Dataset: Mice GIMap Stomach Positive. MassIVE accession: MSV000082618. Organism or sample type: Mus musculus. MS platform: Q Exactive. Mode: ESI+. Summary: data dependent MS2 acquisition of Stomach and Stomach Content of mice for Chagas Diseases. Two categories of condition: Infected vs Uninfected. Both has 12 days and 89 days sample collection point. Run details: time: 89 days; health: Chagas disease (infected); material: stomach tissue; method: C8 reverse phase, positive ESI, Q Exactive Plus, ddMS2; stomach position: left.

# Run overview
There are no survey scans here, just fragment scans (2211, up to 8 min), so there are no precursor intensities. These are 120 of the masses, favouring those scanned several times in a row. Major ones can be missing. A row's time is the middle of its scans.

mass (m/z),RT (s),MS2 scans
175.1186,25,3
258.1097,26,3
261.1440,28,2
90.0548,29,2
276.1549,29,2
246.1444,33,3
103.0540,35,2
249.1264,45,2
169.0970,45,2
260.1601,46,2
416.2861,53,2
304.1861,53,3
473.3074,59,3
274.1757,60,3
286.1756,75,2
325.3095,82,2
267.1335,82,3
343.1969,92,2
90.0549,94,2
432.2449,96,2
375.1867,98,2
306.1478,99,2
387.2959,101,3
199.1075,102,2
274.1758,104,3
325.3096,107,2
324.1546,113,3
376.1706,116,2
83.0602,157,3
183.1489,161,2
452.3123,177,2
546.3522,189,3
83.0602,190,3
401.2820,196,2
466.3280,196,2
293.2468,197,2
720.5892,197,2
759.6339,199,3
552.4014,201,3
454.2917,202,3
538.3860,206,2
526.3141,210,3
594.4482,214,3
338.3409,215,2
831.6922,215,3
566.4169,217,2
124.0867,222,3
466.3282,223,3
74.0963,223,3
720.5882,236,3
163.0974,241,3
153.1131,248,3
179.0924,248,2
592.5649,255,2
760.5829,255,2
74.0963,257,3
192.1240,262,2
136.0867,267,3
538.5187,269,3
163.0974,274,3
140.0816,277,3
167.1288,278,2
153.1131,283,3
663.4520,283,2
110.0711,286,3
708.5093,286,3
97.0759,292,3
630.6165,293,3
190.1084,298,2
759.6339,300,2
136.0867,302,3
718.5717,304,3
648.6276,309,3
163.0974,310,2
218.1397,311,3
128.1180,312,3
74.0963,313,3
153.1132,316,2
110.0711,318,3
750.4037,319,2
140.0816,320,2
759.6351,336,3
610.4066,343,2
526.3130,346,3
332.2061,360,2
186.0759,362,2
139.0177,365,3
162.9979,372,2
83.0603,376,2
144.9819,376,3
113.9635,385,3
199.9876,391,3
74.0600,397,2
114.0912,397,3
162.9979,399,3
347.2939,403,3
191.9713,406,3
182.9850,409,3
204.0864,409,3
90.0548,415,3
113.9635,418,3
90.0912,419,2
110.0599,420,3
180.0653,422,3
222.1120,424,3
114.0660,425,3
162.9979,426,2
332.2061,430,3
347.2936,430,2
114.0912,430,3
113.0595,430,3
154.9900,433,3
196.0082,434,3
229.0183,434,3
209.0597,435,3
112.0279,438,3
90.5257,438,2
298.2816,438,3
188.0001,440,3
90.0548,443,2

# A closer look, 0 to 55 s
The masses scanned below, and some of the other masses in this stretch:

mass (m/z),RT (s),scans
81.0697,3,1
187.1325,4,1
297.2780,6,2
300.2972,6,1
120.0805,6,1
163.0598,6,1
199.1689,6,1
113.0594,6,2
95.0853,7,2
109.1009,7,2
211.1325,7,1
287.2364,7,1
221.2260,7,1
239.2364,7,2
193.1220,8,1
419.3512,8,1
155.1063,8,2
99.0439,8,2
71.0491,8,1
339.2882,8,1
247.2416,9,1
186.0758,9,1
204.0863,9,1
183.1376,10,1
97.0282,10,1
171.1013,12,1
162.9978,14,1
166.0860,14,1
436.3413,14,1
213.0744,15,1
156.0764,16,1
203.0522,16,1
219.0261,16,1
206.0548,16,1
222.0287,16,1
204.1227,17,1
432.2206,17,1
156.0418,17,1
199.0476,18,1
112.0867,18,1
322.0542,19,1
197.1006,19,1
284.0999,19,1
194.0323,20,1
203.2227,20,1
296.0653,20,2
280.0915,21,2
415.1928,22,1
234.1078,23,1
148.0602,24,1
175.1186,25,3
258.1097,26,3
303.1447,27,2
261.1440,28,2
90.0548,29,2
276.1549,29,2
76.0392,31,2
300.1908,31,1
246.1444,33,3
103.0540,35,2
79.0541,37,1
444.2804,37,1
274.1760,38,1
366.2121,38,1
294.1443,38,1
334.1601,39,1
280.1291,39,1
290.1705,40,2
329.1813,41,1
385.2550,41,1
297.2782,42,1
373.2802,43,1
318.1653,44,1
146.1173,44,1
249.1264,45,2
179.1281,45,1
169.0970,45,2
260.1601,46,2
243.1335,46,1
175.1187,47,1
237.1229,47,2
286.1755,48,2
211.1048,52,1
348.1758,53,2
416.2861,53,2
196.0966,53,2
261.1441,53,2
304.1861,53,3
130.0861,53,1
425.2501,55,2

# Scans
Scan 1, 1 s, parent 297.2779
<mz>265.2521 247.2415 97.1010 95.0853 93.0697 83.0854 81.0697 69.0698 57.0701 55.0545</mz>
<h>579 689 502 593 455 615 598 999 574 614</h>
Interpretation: Tentatively the lipid FA 18:1 methyl ester (C19H36O2, [M+H]+). (p = 0.65).
Assigned peaks: 55.0545 C4H7+ | 57.0701 C4H9+ | 69.0698 C5H9+ | 81.0697 C6H9+ | 83.0854 C6H11+ | 93.0697 C7H9+ | 95.0853 C7H11+ | 97.1010 C7H13+ | 247.2415 C18H31+ | 265.2521 C18H33O+ loss of CH4O

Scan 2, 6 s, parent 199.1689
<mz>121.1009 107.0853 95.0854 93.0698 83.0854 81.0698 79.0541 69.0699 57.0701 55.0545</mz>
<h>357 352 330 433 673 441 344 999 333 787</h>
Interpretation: Low-mass fragments fit 95.0854 C7H11+, 83.0854 C6H11+, 81.0698 C6H9+, 69.0699 C5H9+, 57.0701 C4H9+, 55.0545 C4H7+.

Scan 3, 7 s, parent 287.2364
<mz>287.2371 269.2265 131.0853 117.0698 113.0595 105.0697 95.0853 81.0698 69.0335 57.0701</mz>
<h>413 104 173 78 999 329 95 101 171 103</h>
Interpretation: Ion formula C20H31O+; adduct and structure open.

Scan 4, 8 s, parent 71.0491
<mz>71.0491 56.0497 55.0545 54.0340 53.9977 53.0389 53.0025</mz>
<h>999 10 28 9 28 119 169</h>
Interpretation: Ion C4H7O+, likely [M+H]+ of C4H6O; structure open.

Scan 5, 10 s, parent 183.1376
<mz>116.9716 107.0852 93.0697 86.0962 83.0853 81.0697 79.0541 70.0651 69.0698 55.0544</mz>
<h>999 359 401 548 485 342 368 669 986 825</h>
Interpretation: Low-mass fragments fit 107.0852 C8H11+, 93.0697 C7H9+, 83.0853 C6H11+, 81.0697 C6H9+, 79.0541 C6H7+, 69.0698 C5H9+, 55.0544 C4H7+.

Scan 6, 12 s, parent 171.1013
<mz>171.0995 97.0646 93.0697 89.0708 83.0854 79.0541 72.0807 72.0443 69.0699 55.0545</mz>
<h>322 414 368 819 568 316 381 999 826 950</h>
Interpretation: Low-mass fragments fit 97.0646 C6H9O+, 93.0697 C7H9+, 83.0854 C6H11+, 79.0541 C6H7+, 69.0699 C5H9+, 55.0545 C4H7+.

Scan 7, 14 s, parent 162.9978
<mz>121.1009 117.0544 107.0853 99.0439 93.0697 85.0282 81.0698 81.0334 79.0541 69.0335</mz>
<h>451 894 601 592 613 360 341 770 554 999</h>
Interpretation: Reads as inorganic or metal-containing ion. This scan alone may not settle the call. (p = 0.78)

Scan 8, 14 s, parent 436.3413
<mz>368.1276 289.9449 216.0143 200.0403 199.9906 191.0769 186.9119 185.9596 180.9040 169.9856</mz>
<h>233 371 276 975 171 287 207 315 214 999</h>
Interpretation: Ion formula probably C26H46NO4+. This scan alone may not settle the call. Some main peaks are unassigned, so the spectrum may be mixed.

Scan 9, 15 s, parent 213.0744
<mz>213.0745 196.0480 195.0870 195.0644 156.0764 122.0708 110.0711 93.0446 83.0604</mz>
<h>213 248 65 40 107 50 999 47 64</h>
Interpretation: [M+K]+ of C6H14N4O2; a weak lead is Arginine, NC(N)=NCCCC(N)C(=O)O or something close to it. This scan alone may not settle the call. (p = 0.54).
Candidates for C6H14N4O2 [M+K]+, with the chance of each: 0.30 Arginine, NC(N)=NCCCC(N)C(=O)O | 0.70 something else
Assigned peaks: 83.0604 C4H7N2+ | 93.0446 C5H5N2+ | 110.0711 C5H8N3+ | 122.0708 C6H8N3+ | 156.0764 C6H10N3O2+ | 195.0644 C6H12KN4O+ loss of H2O | 196.0480 C6H11KN3O2+ loss of NH3 | 213.0745 precursor

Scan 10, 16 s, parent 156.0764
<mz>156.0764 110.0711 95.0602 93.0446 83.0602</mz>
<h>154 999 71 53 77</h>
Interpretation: Putatively histidine (C6H9N3O2, [M+H]+): NC(Cc1cnc[nH]1)C(=O)O.
Assigned peaks: 83.0602 C4H7N2+ loss of C2H3NO2 | 93.0446 C5H5N2+ loss of CH5NO2 | 95.0602 C5H7N2+ loss of CH3NO2 | 110.0711 C5H8N3+ histidine immonium | 156.0764 precursor

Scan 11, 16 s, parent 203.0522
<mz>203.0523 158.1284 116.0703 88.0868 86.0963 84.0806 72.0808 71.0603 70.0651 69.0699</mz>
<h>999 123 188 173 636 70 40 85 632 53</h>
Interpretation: Low-mass fragments fit 71.0603 C3H7N2+.

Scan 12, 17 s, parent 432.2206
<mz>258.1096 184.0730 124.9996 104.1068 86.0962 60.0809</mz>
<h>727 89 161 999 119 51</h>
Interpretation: Low-mass fragments fit 104.1068 C5H14NO+, 86.0962 C5H12N+, 60.0809 C3H10N+. Possible markers: 104.1068 (choline).

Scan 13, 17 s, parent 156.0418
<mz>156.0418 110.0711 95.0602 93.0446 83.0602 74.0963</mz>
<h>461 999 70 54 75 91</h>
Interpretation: Low-mass fragments fit 93.0446 C5H5N2+.

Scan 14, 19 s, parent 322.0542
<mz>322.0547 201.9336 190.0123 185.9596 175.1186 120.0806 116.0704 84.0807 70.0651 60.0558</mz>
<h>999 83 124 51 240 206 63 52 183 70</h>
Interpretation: Neutral losses: C5H8O4 to 190.0123. Low-mass fragments fit 120.0806 C8H10N+, 116.0704 C5H10NO2+, 84.0807 C5H10N+, 70.0651 C4H8N+. Possible markers: 120.0806 (phenylalanine immonium), 84.0807 (lysine or pipecolate immonium), 70.0651 (proline immonium).

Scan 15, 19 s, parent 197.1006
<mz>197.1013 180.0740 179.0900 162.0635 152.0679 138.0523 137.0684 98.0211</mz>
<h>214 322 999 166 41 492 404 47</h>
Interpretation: Comes out with scan 9, and together they fit one molecule, C6H14N4O2, as [M+K]+ there and [M+Na]+ here. Arginine, C6H14N4O2, [M+Na]+, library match (level 2). SMILES N=C(N)NCCCC(N)C(=O)O.
Assigned peaks: 137.0684 C5H10N2NaO+ loss of CH4N2O | 138.0523 C5H9NNaO2+ loss of CH5N3 | 179.0900 C6H12N4NaO+ loss of H2O | 180.0740 C6H11N3NaO2+ loss of NH3 | 197.1013 precursor

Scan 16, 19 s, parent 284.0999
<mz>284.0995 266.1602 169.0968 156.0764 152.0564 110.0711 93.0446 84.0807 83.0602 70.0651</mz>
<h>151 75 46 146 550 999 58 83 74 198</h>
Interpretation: Ion C10H19KN3O4+, likely [M+K]+ of C10H19N3O4; structure open. (p = 0.90). Likely class: Carboxylic acids and derivatives. Another ion of the same compound would help confirm this.
Assigned peaks: 70.0651 C4H8N+ | 83.0602 C4H7N2+ | 84.0807 C5H10N+ | 93.0446 C5H5N2+ | 110.0711 C5H8N3+ | 156.0764 C6H10N3O2+ | 169.0968 C8H13N2O2+ | 284.0995 precursor

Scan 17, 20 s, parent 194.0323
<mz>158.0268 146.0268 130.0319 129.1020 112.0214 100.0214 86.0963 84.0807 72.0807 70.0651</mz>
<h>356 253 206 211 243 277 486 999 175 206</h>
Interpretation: Appears at about the same time as scan 10, and together they fit one molecule, C6H9N3O2, as [M+H]+ there and [M+K]+ here. The ion is then C6H9KN3O2+.

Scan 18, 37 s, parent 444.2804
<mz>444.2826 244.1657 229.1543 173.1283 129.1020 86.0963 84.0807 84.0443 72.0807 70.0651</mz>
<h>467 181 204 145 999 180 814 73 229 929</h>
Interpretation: Ion C20H38N5O6+, likely [M+H]+ of C20H37N5O6; structure open. (p = 0.96).
Assigned peaks: 70.0651 C4H8N+ | 72.0807 C4H10N+ | 84.0443 C4H6NO+ | 84.0807 C5H10N+ | 86.0963 C5H12N+ | 129.1020 C6H13N2O+ | 173.1283 C8H17N2O2+ | 229.1543 C11H21N2O3+ | 244.1657 C11H22N3O3+ | 444.2826 precursor

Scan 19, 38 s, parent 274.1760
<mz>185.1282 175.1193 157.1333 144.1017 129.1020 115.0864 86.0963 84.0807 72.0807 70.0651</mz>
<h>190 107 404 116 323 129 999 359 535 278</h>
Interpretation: Ion C12H24N3O4+, likely [M+H]+ of C12H23N3O4; structure open. (p = 0.97). Likely class: Polypeptides.
Candidates for C12H23N3O4 [M+H]+, with the chance of each: 0.15 Ile-Ala-Ala, CCC(C)C(N)C(=O)NC(C)C(=O)NC(C)C(=O)O | 0.11 Leu-Ala-Ala, CC(C)CC(N)C(=O)NC(C)C(=O)NC(C)C(=O)O | 0.74 something else
Assigned peaks: 70.0651 C4H8N+ | 72.0807 C4H10N+ | 84.0807 C5H10N+ | 86.0963 C5H12N+ | 115.0864 C5H11N2O+ | 129.1020 C6H13N2O+ | 144.1017 C7H14NO2+ | 157.1333 C8H17N2O+ | 185.1282 C9H17N2O2+ loss of C3H7NO2

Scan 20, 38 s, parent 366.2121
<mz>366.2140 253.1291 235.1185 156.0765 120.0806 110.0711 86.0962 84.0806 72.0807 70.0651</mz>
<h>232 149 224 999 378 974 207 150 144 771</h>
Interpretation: Ion C17H28N5O4+, likely [M+H]+ of C17H27N5O4; structure open. (p = 0.96).
Candidates for C17H27N5O4 [M+H]+, with the chance of each: 0.49 CC(C)CC(N)C(=O)N1CCCC1C(=O)NC(Cc1cnc[nH]1)C(=O)O | 0.06 CCC(C)C(N)C(=O)N1CCCC1C(=O)NC(Cc1cnc[nH]1)C(=O)O | 0.45 something else
Assigned peaks: 70.0651 C4H8N+ | 72.0807 C4H10N+ | 84.0806 C5H10N+ | 86.0962 C5H12N+ | 110.0711 C5H8N3+ | 120.0806 C8H10N+ | 156.0765 C6H10N3O2+ | 235.1185 C11H15N4O2+ | 253.1291 C11H17N4O3+ | 366.2140 precursor

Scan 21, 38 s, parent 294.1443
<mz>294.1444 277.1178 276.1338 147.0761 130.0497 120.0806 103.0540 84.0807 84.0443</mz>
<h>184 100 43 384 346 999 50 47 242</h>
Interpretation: Tentative: Phe-Gln (C14H19N3O4, [M+H]+), NC(=O)CCC(NC(=O)C(N)Cc1ccccc1)C(=O)O, or a close isomer. (Organic acids and derivatives > Carboxylic acids and derivatives).
Assigned peaks: 84.0443 C4H6NO+ | 84.0807 C5H10N+ | 120.0806 C8H10N+ | 130.0497 C5H8NO3+ | 147.0761 C5H11N2O3+ | 276.1338 C14H18N3O3+ loss of H2O | 277.1178 C14H17N2O4+ loss of NH3 | 294.1444 precursor

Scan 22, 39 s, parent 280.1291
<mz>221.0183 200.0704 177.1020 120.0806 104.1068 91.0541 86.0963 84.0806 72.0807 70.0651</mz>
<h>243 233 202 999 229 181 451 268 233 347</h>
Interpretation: Formula C13H17N3O4, ion [M+H]+. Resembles asparaginyl-phenylalanine (NC(=O)CC(N)C(=O)NC(Cc1ccccc1)C(=O)O) but not peak for peak; possibly an isomer.
Assigned peaks: 70.0651 C4H8N+ | 72.0807 C4H10N+ | 84.0806 C5H10N+ | 86.0963 C5H12N+ | 91.0541 C7H7+ | 120.0806 C8H10N+ | 177.1020 C10H13N2O+ | 200.0704 C12H10NO2+

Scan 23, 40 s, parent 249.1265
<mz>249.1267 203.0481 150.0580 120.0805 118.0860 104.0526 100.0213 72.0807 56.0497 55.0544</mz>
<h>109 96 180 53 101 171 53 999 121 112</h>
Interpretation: [M+H]+ of C10H20N2O3S; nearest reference CSCCC(NC(=O)C(N)C(C)C)C(=O)O, or a close isomer.
Assigned peaks: 55.0544 C4H7+ | 56.0497 C3H6N+ | 72.0807 C4H10N+ | 104.0526 C4H10NS+ | 150.0580 C5H12NO2S+ loss of C5H9NO | 249.1267 precursor

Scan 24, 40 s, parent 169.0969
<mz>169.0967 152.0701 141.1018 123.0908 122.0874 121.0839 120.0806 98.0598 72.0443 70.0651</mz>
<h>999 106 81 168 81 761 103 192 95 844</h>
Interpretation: Ion formula C8H13N2O2+; adduct and structure open. (p = 0.99).
Candidates for C8H12N2O2 [M+H]+, with the chance of each: 0.48 Cyclo(-Ala-Pro), CC1N=C(O)C2CCCN2C1=O | 0.52 something else
Assigned peaks: 70.0651 C4H8N+ loss of C4H5NO2 | 72.0443 C3H6NO+ loss of C5H7NO | 98.0598 C5H8NO+ loss of C3H5NO | 123.0908 C7H11N2+ loss of CH2O2 | 141.1018 C7H13N2O+ loss of CO | 152.0701 C8H10NO2+ loss of NH3 | 169.0967 precursor

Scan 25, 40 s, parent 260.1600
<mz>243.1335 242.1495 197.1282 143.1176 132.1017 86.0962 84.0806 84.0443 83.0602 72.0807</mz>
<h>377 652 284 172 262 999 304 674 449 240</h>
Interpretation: Ion C11H22N3O4+, likely [M+H]+ of C11H21N3O4; structure open. (p = 0.96). Likely class: Carboxylic acids and derivatives.
Candidates for C11H21N3O4 [M+H]+, with the chance of each: 0.13 Gln-Ile, CCC(C)C(NC(=O)C(N)CCC(N)=O)C(=O)O | 0.04 Gln-Leu, CC(C)CC(NC(=O)C(N)CCC(N)=O)C(=O)O | 0.83 something else
Assigned peaks: 72.0807 C4H10N+ | 83.0602 C4H7N2+ | 84.0443 C4H6NO+ | 84.0806 C5H10N+ | 86.0962 C5H12N+ | 132.1017 C6H14NO2+ | 143.1176 C7H15N2O+ | 197.1282 C10H17N2O2+ loss of CH5NO2 | 242.1495 C11H20N3O3+ loss of H2O | 243.1335 C11H19N2O4+ loss of NH3

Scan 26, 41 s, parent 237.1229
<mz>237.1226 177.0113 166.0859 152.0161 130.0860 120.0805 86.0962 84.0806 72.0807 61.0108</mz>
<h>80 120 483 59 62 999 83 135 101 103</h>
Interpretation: Ion C12H17N2O3+, likely [M+H]+ of C12H16N2O3; structure open. (p = 0.95). Likely class: Carboxylic acids and derivatives.
Candidates for C12H16N2O3 [M+H]+, with the chance of each: 0.26 Ala-phe, CC(N)C(=O)NC(Cc1ccccc1)C(=O)O | 0.05 beta-Ala-Phe, NCCC(=O)NC(Cc1ccccc1)C(=O)O | 0.03 2-[[2-(methylamino)acetyl]amino]-3-phenylpropanoic acid, CNCC(=O)NC(Cc1ccccc1)C(=O)O (in silico) | 0.66 something else
Assigned peaks: 72.0807 C4H10N+ | 84.0806 C5H10N+ | 86.0962 C5H12N+ | 120.0805 C8H10N+ | 130.0860 C6H12NO2+ | 166.0859 C9H12NO2+ loss of C3H5NO | 237.1226 precursor

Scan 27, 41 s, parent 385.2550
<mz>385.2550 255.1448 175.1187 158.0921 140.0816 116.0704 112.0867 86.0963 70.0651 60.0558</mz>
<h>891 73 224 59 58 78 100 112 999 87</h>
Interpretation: Ion C17H33N6O4+, likely [M+H]+ of C17H32N6O4; structure open. (p = 1.00). Likely class: Polypeptides.
Candidates for C17H32N6O4 [M+H]+, with the chance of each: 0.18 leucylprolylarginine, CC(C)CC(N)C(=O)N1CCCC1C(=O)NC(CCCN=C(N)N)C(=O)O | 0.12 Ile-Pro-Arg, CCC(C)C(N)C(=O)N1CCCC1C(=O)NC(CCCN=C(N)N)C(=O)O | 0.70 something else
Assigned peaks: 70.0651 C4H8N+ | 86.0963 C5H12N+ | 112.0867 C5H10N3+ | 116.0704 C5H10NO2+ | 140.0816 C6H10N3O+ | 158.0921 C6H12N3O2+ | 175.1187 C6H15N4O2+ | 255.1448 C11H19N4O3+ | 385.2550 precursor

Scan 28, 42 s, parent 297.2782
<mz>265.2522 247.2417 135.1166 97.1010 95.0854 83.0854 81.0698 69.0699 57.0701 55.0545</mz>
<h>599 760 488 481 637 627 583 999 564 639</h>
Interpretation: C19H37O2+ fits the precursor's mass; [M+H]+ of C19H36O2. Structure not assigned.
Assigned peaks: 55.0545 C4H7+ | 57.0701 C4H9+ | 69.0699 C5H9+ | 81.0698 C6H9+ | 83.0854 C6H11+ | 95.0854 C7H11+ | 97.1010 C7H13+ | 135.1166 C10H15+ | 247.2417 C18H31+ | 265.2522 C18H33O+ loss of CH4O

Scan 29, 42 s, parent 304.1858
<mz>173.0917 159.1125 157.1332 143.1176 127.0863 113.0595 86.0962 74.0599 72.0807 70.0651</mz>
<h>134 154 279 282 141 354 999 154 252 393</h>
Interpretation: Ion C13H26N3O5+, likely [M+H]+ of C13H25N3O5; structure open. (p = 0.72).
Assigned peaks: 70.0651 C4H8N+ | 72.0807 C4H10N+ | 74.0599 C3H8NO+ | 86.0962 C5H12N+ | 113.0595 C6H9O2+ | 127.0863 C6H11N2O+ | 143.1176 C7H15N2O+ | 157.1332 C8H17N2O+ | 159.1125 C7H15N2O2+ | 173.0917 C7H13N2O3+

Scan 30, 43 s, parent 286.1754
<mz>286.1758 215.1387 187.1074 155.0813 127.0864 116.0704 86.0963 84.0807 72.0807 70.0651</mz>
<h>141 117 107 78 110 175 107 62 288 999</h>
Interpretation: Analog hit: Val-pro-pro | CC(C)C(N)C(=O)N1CCCC1C(=O)N1CCCC1C(=O)O | [M+H]+ | delta -26.0157 | -C2H2. 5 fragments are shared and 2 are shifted. Likely C13H23N3O4, observed as [M+H]+. The scaffold is a hypothesis.
Assigned peaks: 70.0651 C4H8N+ | 72.0807 C4H10N+ | 116.0704 C5H10NO2+ | 187.1074 C8H15N2O3+ loss of C5H9NO | 286.1758 precursor

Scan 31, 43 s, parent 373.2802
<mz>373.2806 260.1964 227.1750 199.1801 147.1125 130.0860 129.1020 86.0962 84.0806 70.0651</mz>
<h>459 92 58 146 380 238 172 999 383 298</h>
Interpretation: [M+H]+ of isoleucylisoleucyllysine (C18H36N4O4); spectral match. CCC(C)C(N)C(=O)NC(C(=O)NC(CCCCN)C(=O)O)C(C)CC Regioisomers cannot be ruled out by MS2.
Assigned peaks: 70.0651 C4H8N+ | 84.0806 C5H10N+ | 86.0962 C5H12N+ | 129.1020 C6H13N2O+ | 130.0860 C6H12NO2+ | 147.1125 C6H15N2O2+ | 199.1801 C11H23N2O+ | 227.1750 C12H23N2O2+ | 260.1964 C12H26N3O3+ | 373.2806 precursor

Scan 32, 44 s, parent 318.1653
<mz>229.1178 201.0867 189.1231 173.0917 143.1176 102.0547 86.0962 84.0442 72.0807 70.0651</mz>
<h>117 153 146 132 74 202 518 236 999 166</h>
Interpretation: Ion C13H24N3O6+, likely [M+H]+ of C13H23N3O6; structure open. (p = 0.97).
Candidates for C13H23N3O6 [M+H]+, with the chance of each: 0.09 Ala-Val-Glu, CC(N)C(=O)NC(C(=O)NC(CCC(=O)O)C(=O)O)C(C)C | 0.07 Val-Ala-Glu, CC(NC(=O)C(N)C(C)C)C(=O)NC(CCC(=O)O)C(=O)O | 0.03 Gly-Ile-Glu, CCC(C)C(NC(=O)CN)C(=O)NC(CCC(=O)O)C(=O)O | 0.81 something else
Assigned peaks: 70.0651 C4H8N+ | 72.0807 C4H10N+ | 84.0442 C4H6NO+ | 86.0962 C5H12N+ | 102.0547 C4H8NO2+ | 143.1176 C7H15N2O+ | 173.0917 C7H13N2O3+ | 189.1231 C8H17N2O3+ | 201.0867 C8H13N2O4+ | 229.1178 C10H17N2O4+ loss of C3H7NO2

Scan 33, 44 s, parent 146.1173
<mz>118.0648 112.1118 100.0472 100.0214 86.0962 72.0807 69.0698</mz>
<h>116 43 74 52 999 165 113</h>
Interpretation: Ion formula C7H16NO2+; adduct and structure open. (p = 1.00). Likely class: Carboxylic acids and derivatives.
Assigned peaks: 69.0698 C5H9+ loss of C2H7NO2 | 72.0807 C4H10N+ loss of C3H6O2 | 86.0962 C5H12N+ loss of C2H4O2

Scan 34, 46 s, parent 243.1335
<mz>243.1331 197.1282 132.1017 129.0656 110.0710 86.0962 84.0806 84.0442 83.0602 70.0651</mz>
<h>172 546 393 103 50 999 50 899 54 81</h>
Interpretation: Elutes with scan 25, and the two masses fit one molecule, C11H21N3O4, as [M+H]+ there and [M+H-NH3]+ here. So this ion is probably C11H19N2O4+.
Assigned peaks: 70.0651 C4H8N+ | 84.0442 C4H6NO+ | 84.0806 C5H10N+ | 86.0962 C5H12N+ | 129.0656 C5H9N2O2+ | 132.1017 C6H14NO2+ | 197.1282 C10H17N2O2+ loss of CH2O2 | 243.1331 precursor

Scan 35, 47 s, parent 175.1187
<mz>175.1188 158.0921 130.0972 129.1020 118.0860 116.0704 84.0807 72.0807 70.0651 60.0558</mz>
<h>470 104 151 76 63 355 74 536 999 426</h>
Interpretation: Putatively Arginine (C6H14N4O2, [M+H]+): N=C(N)NCCCC(N)C(=O)O. Compound class: Organic acids and derivatives > Carboxylic acids and derivatives.
Assigned peaks: 70.0651 C4H8N+ | 72.0807 C4H10N+ | 116.0704 C5H10NO2+ loss of CH5N3 | 130.0972 C5H12N3O+ loss of CH3NO | 158.0921 C6H12N3O2+ loss of NH3 | 175.1188 precursor

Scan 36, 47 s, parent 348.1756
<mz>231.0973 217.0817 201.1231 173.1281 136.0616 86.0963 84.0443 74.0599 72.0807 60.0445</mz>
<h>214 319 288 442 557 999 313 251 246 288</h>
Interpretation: Ion C14H26N3O7+, likely [M+H]+ of C14H25N3O7; structure open. (p = 0.97). Likely class: Polypeptides.
Candidates for C14H25N3O7 [M+H]+, with the chance of each: 0.14 Leu-Ser-Glu, CC(C)CC(N)C(=O)NC(CO)C(=O)NC(CCC(=O)O)C(=O)O | 0.86 something else
Assigned peaks: 60.0445 C2H6NO+ | 72.0807 C4H10N+ | 74.0599 C3H8NO+ | 84.0443 C4H6NO+ | 86.0963 C5H12N+ | 173.1281 C8H17N2O2+ | 201.1231 C9H17N2O3+ | 217.0817 C8H13N2O5+ | 231.0973 C9H15N2O5+

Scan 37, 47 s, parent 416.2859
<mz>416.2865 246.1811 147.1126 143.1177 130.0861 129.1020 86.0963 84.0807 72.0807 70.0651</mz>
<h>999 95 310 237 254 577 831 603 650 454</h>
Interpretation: Level 3: related to the [M+H]+ ion of leucylvalyllysine, CC(C)CC(N)C(=O)NC(C(=O)NC(CCCCN)C(=O)O)C(C)C, with +C2H3NO (+57.0215 Da). 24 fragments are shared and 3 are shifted. Likely C19H37N5O5, observed as [M+H]+. The scaffold is a hypothesis.
Assigned peaks: 70.0651 C4H8N+ | 72.0807 C4H10N+ | 84.0807 C5H10N+ | 86.0963 C5H12N+ | 129.1020 C6H13N2O+ | 130.0861 C6H12NO2+ | 143.1177 C7H15N2O+ | 147.1126 C6H15N2O2+ | 246.1811 C11H24N3O3+ | 416.2865 precursor

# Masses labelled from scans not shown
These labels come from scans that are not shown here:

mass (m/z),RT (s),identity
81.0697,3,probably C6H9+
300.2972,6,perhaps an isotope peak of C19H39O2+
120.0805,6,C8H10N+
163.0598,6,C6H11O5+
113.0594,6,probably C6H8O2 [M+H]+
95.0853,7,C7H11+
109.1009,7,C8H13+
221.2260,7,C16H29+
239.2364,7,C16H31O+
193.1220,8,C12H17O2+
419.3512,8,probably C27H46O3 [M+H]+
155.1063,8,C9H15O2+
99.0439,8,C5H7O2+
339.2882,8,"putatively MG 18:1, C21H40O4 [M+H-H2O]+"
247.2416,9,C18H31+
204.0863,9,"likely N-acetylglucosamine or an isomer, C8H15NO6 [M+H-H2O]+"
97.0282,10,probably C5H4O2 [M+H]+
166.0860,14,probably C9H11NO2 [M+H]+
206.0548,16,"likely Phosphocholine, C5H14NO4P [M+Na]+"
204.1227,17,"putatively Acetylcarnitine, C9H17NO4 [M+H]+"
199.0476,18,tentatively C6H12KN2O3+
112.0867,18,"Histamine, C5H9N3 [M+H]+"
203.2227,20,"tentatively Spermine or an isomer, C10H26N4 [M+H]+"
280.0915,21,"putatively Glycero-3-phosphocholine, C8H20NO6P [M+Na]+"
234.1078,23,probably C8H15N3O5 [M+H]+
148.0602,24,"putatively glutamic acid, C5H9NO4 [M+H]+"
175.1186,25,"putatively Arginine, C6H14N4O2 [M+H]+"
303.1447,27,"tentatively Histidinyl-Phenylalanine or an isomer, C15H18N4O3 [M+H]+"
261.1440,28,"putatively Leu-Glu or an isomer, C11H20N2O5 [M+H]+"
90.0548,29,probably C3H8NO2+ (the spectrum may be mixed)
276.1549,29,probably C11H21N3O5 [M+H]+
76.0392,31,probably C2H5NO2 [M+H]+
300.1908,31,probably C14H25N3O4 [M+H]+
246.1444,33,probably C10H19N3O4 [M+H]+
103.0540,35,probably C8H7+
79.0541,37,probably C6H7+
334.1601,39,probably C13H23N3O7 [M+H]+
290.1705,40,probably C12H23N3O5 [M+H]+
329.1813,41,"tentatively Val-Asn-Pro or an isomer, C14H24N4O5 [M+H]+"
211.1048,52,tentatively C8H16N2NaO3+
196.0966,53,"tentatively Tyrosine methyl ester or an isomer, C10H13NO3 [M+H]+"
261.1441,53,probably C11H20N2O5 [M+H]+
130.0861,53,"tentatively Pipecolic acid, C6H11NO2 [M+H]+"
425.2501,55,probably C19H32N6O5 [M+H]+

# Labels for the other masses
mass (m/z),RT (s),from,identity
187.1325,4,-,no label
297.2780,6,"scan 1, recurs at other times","tentatively FA 18:1 methyl ester, C19H36O2 [M+H]+ (perhaps background, or a peak's tail)"
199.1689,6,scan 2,no label
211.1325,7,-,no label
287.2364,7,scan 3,probably C20H31O+
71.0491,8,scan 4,probably C4H6O [M+H]+
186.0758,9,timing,probably [M+H-2H2O]+ of the molecule that gives 204.0863 (likely N-acetylglucosamine or an isomer)
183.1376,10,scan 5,no label
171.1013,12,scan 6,no label
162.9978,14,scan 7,probably an inorganic or metal-containing ion
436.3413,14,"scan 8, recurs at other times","tentatively C26H46NO4+ (the spectrum may be mixed) (perhaps background, or a peak's tail)"
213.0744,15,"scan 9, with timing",probably [M+K]+ of the molecule that gives 197.1006 (putatively Arginine)
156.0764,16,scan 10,"putatively histidine, C6H9N3O2 [M+H]+"
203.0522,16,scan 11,no label
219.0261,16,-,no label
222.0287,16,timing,probably [M+K]+ of the molecule that gives 206.0548 (likely Phosphocholine)
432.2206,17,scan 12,no label
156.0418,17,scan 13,no label
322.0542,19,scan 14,no label
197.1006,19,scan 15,"putatively Arginine, C6H14N4O2 [M+Na]+"
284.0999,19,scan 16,probably C10H19N3O4 [M+K]+
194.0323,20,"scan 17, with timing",probably [M+K]+ of the molecule that gives 156.0764 (putatively histidine)
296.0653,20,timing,probably [M+K]+ of the molecule that gives 280.0915 (putatively Glycero-3-phosphocholine)
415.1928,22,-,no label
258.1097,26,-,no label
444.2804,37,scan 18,probably C20H37N5O6 [M+H]+
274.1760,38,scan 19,probably C12H23N3O4 [M+H]+
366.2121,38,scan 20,probably C17H27N5O4 [M+H]+
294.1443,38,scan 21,"tentatively Phe-Gln or an isomer, C14H19N3O4 [M+H]+"
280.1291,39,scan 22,"tentatively asparaginyl-phenylalanine or an isomer, C13H17N3O4 [M+H]+"
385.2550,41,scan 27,probably C17H32N6O4 [M+H]+
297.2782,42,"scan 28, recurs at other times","probably C19H36O2 [M+H]+ (perhaps background, or a peak's tail)"
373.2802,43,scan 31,"putatively isoleucylisoleucyllysine or an isomer, C18H36N4O4 [M+H]+"
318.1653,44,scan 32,probably C13H23N3O6 [M+H]+
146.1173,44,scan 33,C7H16NO2+
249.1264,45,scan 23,"tentatively CSCCC(NC(=O)C(N)C(C)C)C(=O)O or an isomer, C10H20N2O3S [M+H]+"
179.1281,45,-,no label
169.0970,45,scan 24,C8H13N2O2+
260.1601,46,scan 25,probably C11H21N3O4 [M+H]+
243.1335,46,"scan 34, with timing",probably [M+H-NH3]+ of the molecule that gives 260.1601 (C11H21N3O4)
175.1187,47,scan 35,"putatively Arginine, C6H14N4O2 [M+H]+"
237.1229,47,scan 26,probably C12H16N2O3 [M+H]+
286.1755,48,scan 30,probably C13H23N3O4 [M+H]+
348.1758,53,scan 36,probably C14H25N3O7 [M+H]+
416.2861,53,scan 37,probably C19H37N5O5 [M+H]+
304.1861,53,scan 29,probably C13H25N3O5 [M+H]+

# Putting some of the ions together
- At 9 s, 2 masses probably come from one molecule, likely N-acetylglucosamine or an isomer (C8H15NO6): 204.0863 [M+H-H2O]+ and 186.0758 [M+H-2H2O]+.
- At 16 s, 2 masses probably come from one molecule, putatively histidine (C6H9N3O2): 156.0764 [M+H]+ and 194.0323 [M+K]+.
- At 16 s, 2 masses probably come from one molecule, likely Phosphocholine (C5H14NO4P): 206.0548 [M+Na]+ and 222.0287 [M+K]+.
- At 19 s, 2 masses probably come from one molecule, putatively Arginine (C6H14N4O2): 197.1006 [M+Na]+ and 213.0744 [M+K]+.
- At 21 s, 2 masses probably come from one molecule, putatively Glycero-3-phosphocholine (C8H20NO6P): 280.0915 [M+Na]+ and 296.0653 [M+K]+.
- At 46 s, 2 masses probably come from one molecule, C11H21N3O4: 260.1601 [M+H]+ and 243.1335 [M+H-NH3]+.